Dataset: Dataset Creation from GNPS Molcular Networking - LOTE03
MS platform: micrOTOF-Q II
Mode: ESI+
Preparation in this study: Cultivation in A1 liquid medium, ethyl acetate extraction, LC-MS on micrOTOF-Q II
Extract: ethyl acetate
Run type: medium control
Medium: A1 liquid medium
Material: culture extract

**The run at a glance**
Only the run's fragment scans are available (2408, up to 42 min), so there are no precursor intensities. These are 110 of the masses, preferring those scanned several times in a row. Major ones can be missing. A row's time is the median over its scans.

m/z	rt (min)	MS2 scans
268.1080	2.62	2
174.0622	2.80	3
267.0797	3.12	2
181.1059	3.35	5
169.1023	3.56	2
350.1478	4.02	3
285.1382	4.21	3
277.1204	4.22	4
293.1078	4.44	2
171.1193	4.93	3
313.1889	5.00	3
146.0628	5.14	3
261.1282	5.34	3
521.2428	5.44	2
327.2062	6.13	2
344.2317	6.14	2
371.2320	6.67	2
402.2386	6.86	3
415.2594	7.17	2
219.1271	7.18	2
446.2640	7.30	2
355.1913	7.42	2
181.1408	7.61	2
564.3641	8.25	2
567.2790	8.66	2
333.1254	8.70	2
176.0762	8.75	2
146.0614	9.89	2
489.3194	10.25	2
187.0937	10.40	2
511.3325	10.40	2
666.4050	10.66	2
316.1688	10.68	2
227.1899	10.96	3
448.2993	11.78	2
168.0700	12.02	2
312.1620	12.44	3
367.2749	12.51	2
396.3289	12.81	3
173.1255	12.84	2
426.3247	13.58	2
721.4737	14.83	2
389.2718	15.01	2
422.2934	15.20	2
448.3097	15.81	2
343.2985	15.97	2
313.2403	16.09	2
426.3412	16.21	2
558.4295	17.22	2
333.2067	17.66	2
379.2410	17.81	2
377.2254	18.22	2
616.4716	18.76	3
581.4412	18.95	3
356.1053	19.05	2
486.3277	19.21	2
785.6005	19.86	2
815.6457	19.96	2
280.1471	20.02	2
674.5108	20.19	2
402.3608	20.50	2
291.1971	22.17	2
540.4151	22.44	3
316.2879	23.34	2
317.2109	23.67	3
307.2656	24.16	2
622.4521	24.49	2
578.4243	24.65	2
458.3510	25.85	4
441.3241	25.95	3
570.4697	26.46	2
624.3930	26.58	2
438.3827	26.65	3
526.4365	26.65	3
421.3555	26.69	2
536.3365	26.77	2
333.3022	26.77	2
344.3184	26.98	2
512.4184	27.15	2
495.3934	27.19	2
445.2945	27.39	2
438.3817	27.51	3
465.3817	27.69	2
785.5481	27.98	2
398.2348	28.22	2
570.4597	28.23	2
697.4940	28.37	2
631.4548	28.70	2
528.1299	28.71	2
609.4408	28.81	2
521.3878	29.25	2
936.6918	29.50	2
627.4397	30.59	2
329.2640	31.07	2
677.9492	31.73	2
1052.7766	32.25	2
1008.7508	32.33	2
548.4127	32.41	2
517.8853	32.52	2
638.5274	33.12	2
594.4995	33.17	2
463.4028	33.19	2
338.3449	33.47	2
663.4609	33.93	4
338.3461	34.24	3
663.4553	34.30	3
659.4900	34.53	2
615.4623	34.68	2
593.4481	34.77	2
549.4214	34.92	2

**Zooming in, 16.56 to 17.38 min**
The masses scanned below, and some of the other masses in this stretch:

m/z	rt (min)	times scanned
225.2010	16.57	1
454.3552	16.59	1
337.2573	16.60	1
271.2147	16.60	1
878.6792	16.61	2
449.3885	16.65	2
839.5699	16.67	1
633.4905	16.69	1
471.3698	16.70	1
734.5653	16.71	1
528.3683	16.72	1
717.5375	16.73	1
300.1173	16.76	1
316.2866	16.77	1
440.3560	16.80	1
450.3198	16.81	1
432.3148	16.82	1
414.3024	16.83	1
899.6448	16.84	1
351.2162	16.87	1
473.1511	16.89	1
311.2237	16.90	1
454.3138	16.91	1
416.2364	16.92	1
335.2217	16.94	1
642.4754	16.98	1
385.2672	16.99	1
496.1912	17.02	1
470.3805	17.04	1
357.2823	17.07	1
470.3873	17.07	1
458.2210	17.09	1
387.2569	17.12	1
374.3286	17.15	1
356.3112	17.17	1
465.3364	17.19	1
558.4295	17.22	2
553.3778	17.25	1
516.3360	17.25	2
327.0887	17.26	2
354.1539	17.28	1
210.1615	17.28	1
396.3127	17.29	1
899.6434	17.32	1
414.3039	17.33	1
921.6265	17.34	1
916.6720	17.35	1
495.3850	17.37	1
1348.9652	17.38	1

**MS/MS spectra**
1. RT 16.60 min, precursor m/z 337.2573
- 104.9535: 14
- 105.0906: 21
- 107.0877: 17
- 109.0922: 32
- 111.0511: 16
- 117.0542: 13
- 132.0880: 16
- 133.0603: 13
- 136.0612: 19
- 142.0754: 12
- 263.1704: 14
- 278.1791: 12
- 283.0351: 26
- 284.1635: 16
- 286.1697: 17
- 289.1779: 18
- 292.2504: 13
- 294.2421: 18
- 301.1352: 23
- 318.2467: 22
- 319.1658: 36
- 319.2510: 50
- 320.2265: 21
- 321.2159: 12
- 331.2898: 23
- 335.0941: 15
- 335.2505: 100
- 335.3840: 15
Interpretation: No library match. Formula: undetermined. Fragments with one fitting formula: 117.0542 C5H9O3+, 105.0906 C5H13O2+.

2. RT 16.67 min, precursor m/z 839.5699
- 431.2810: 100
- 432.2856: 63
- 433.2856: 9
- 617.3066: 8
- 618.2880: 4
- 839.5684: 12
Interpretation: Ion formula C48H80NaO10+; adduct and structure open. Estimated probability 1.00.
Peak assignments:
- 431.2810 C26H39O5+
- 839.5684 C48H80NaO10+ precursor

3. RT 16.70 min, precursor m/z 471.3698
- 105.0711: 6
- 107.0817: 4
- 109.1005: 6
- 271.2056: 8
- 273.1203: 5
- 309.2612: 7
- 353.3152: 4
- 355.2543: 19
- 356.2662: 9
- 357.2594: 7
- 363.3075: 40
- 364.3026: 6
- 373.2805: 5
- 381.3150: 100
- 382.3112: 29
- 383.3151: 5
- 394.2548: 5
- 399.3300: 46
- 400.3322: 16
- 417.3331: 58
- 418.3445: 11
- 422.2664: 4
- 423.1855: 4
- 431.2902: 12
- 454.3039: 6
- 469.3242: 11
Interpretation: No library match. Formula: undetermined. Losses from the precursor: 3 H2O to 417.3331. Fragments with one fitting formula: 105.0711 C8H9+.

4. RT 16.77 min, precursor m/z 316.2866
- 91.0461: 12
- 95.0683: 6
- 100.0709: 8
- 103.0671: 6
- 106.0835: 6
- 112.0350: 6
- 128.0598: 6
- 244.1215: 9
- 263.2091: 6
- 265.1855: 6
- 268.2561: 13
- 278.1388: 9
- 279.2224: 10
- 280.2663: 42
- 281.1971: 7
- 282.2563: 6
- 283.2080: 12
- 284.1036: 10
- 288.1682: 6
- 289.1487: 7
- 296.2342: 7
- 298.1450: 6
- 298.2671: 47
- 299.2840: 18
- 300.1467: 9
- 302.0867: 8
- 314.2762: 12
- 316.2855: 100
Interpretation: Tentative composition C18H38NO3+.

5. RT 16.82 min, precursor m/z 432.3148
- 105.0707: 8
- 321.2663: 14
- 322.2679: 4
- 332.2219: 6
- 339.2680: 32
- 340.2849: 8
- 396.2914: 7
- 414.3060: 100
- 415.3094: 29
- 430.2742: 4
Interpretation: Ion formula C26H42NO4+; adduct and structure open.

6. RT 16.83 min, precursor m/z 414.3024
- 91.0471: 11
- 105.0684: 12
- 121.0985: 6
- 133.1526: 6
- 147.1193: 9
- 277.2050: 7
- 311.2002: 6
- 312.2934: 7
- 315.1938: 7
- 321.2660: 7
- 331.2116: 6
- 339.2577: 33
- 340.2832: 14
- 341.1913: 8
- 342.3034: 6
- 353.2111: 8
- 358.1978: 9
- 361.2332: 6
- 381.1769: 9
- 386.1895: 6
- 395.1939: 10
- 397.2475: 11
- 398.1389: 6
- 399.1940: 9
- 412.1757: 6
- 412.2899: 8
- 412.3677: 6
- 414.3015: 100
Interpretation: Tentative composition C26H40NO3+. This ion alone may not settle the call.

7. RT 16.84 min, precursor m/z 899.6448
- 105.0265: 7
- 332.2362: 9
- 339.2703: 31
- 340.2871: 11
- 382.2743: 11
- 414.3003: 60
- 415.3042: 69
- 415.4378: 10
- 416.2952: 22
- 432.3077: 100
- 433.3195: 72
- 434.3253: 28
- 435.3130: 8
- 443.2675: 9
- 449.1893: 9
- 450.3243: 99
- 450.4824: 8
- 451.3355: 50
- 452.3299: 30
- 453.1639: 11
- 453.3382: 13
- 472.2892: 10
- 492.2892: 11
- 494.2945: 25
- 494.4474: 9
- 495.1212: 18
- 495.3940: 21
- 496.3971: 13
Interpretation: Ion formula C52H87N2O10+; adduct and structure open. Estimated probability 1.00. Class: Steroids and steroid derivatives.
Peak assignments:
- 332.2362 C24H30N+
- 339.2703 C24H35O+
- 382.2743 C25H36NO2+
- 414.3003 C26H40NO3+
- 415.3042 C23H43O6+
- 416.2952 C29H38NO+
- 435.3130 C26H43O5+
- 452.3299 C33H42N+
- 453.3382 C30H45O3+
- 472.2892 C24H42NO8+
- 492.2892 C34H38NO2+
- 494.2945 C23H44NO10+
- 495.3940 C32H51N2O2+
- 496.3971 C29H54NO5+

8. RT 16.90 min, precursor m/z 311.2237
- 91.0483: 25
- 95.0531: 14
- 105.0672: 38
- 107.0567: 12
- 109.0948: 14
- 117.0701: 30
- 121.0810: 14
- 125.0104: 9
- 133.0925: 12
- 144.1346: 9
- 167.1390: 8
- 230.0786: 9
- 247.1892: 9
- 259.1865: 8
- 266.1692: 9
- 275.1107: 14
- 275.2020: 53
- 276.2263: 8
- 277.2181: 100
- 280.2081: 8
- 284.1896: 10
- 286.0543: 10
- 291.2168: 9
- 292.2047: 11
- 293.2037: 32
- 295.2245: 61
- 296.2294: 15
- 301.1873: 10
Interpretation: Tentative composition C18H31O4+.

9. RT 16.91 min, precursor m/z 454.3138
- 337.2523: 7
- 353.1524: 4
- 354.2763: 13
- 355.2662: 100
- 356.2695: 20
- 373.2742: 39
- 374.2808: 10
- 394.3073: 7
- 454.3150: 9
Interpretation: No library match. Candidate ion formulas, none certain: C24H44N3O3S+, score 0.15.

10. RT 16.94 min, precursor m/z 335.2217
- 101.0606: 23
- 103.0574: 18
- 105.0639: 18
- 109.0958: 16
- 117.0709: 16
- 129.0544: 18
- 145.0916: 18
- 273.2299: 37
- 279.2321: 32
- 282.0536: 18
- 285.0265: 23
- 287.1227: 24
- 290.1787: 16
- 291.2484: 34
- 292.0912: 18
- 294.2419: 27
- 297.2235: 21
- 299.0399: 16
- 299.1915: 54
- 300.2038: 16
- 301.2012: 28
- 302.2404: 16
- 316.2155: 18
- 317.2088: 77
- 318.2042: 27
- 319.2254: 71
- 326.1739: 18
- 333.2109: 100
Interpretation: Tentative composition C18H32NaO4+.

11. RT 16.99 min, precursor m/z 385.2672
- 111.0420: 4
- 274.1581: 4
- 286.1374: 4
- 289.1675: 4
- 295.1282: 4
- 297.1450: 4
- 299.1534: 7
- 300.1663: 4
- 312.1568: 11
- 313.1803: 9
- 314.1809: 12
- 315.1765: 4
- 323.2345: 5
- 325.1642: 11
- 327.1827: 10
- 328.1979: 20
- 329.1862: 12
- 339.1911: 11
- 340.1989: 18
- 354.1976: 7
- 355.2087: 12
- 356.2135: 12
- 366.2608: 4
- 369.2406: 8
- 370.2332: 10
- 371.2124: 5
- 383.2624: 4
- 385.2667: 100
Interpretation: Tentative composition C27H33N2+. Much of the strong signal is not assigned to this ion.

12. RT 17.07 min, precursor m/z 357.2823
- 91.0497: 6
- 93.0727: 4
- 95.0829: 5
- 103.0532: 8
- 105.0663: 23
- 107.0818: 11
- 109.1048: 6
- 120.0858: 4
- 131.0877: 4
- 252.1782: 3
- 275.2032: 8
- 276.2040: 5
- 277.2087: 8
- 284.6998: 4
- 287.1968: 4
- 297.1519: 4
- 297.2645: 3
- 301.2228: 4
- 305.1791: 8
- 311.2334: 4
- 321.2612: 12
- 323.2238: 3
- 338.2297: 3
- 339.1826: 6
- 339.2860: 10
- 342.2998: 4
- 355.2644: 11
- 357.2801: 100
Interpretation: Tentative composition C24H37O2+.

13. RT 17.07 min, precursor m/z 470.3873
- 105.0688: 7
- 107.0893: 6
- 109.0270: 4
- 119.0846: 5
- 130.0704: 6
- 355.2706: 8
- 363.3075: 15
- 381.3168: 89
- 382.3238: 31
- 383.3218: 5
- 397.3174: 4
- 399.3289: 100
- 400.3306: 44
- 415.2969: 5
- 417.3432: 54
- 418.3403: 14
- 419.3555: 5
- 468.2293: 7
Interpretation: Tentative composition C27H52NO5+. Estimated probability 0.88. Class: Steroids and steroid derivatives.
Peak assignments:
- 119.0846 C9H11+
- 381.3168 C27H41O+
- 382.3238 C27H42O+•
- 399.3289 C27H43O2+

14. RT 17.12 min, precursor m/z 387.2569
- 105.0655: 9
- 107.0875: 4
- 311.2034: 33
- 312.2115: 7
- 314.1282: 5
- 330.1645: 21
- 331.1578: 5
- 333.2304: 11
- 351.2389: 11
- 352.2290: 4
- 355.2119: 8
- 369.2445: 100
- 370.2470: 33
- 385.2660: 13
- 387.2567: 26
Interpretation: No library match. Formula: undetermined. Losses from the precursor: H2O to 369.2445. Fragments with one fitting formula: 105.0655 C3H9N2O2+.

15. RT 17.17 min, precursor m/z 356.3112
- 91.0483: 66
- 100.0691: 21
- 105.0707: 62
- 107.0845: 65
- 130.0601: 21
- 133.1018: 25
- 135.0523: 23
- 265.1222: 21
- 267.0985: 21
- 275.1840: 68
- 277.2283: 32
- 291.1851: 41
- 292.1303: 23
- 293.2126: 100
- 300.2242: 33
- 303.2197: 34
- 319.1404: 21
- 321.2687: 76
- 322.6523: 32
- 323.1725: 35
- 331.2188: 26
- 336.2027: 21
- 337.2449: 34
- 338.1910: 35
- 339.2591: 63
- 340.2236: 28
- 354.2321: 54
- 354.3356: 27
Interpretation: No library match. Formula: undetermined. Fragments with one fitting formula: 133.1018 C10H13+, 105.0707 C8H9+.

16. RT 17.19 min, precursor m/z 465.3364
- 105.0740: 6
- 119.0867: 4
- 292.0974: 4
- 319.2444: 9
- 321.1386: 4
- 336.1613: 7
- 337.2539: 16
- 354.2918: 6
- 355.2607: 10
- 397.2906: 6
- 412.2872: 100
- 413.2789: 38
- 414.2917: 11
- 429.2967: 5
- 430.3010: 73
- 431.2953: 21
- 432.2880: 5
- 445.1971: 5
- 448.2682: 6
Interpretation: C26H45N2O5+; most likely C26H41NO5 as [M+NH4]+. No structure assigned. Estimated probability 0.83. Class: Steroids and steroid derivatives.
Peak assignments:
- 119.0867 C9H11+
- 319.2444 C24H31+
- 337.2539 C24H33O+
- 355.2607 C19H35N2O4+
- 412.2872 C26H38NO3+
- 413.2789 C25H37N2O3+

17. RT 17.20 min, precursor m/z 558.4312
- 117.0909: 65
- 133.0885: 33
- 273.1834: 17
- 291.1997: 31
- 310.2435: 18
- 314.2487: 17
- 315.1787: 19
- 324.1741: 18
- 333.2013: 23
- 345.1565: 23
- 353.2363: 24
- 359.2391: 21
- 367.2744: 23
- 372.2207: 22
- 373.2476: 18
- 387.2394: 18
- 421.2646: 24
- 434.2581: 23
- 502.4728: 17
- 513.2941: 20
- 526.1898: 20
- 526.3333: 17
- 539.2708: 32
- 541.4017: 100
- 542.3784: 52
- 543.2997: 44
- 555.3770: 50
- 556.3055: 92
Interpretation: Tentative composition C33H56N3O4+. Much of the strong signal is not assigned to this ion.

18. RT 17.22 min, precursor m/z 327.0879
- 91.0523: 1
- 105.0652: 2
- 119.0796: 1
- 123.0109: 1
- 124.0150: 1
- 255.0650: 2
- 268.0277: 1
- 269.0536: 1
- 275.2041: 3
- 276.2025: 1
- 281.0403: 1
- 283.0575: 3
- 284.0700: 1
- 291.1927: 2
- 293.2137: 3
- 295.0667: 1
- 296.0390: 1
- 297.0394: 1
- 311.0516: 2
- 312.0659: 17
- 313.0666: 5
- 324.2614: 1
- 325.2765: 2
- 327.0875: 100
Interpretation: C18H15O6+; most likely C18H14O6 as [M+H]+. No structure assigned.

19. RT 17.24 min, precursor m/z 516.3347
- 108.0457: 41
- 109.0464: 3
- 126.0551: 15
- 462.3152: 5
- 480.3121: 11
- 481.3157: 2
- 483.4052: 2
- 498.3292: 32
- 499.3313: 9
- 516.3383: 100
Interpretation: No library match. Formula: undetermined. Losses from the precursor: 2 H2O to 480.3121. Fragments with one fitting formula: 108.0457 C6H6NO+.

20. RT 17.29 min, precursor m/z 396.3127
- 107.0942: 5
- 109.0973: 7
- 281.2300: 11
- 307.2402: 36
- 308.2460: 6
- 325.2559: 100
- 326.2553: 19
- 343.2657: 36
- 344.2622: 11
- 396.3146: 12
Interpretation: C23H42NO4+; most likely C23H38O4 as [M+NH4]+. No structure assigned. Much of the strong signal is not assigned to this ion.

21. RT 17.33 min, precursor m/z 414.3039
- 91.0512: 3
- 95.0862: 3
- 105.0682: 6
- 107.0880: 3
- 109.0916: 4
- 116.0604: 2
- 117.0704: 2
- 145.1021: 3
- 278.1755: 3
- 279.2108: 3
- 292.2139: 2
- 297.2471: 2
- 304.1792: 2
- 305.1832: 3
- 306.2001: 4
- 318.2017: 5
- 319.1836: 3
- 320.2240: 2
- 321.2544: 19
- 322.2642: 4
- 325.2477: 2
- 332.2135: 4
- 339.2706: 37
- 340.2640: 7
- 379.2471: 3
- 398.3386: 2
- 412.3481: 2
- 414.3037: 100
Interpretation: Ion formula C26H40NO3+; adduct and structure open. Estimated probability 0.98. Class: Steroids and steroid derivatives. May be an in-source fragment.
Peak assignments:
- 95.0862 C7H11+
- 117.0704 C9H9+
- 145.1021 C11H13+
- 278.1755 C16H24NO3+
- 279.2108 C21H27+
- 320.2240 C19H30NO3+
- 322.2642 C24H34+•
- 339.2706 C24H35O+
- 340.2640 C23H34NO+
- 414.3037 C26H40NO3+ precursor

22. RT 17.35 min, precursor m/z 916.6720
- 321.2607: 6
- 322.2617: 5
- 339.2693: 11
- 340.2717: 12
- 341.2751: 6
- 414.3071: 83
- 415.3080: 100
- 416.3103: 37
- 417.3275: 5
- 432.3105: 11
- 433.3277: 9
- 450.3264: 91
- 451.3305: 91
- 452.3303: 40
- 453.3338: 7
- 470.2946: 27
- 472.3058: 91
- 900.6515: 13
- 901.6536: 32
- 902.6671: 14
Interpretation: Ion formula C52H90N3O10+; adduct and structure open. This ion alone may not settle the call. Estimated probability 0.94.
Peak assignments:
- 339.2693 C24H35O+
- 415.3080 C23H43O6+
- 417.3275 C29H41N2+
- 433.3277 C22H45N2O6+
- 470.2946 C21H44NO10+

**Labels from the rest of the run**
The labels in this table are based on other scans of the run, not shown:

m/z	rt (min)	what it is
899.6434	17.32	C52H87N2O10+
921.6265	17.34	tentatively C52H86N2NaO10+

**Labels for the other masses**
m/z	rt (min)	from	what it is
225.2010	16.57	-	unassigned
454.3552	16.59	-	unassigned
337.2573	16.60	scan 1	unassigned
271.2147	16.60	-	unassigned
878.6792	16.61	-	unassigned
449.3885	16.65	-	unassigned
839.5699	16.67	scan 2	C48H80NaO10+
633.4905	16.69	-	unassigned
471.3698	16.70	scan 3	unassigned
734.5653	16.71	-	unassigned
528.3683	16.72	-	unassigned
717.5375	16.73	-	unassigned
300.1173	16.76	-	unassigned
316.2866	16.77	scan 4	tentatively C18H38NO3+
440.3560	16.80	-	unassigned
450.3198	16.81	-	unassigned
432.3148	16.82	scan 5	probably C26H42NO4+
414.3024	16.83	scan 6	tentatively C26H40NO3+
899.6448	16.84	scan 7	C52H87N2O10+
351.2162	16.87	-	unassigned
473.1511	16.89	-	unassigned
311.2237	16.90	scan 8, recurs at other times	tentatively C18H31O4+ (perhaps background, or a peak's tail)
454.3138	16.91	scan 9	unassigned
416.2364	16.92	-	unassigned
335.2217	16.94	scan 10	tentatively C18H32NaO4+
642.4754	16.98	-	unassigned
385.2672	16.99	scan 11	tentatively C27H33N2+ (the spectrum may be mixed)
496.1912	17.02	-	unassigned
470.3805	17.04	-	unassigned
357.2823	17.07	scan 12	tentatively C24H37O2+
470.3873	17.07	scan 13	tentatively C27H52NO5+
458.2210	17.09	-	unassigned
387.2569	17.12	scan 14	unassigned
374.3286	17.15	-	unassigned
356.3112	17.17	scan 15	unassigned
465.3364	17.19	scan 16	probably C26H41NO5 [M+NH4]+
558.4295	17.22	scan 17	tentatively C33H56N3O4+ (the spectrum may be mixed)
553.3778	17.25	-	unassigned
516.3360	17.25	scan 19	unassigned
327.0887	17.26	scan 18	probably C18H14O6 [M+H]+
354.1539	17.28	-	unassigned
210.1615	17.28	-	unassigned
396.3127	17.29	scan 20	probably C23H38O4 [M+NH4]+ (the spectrum may be mixed)
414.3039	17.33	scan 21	C26H40NO3+
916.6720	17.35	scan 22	probably C52H90N3O10+
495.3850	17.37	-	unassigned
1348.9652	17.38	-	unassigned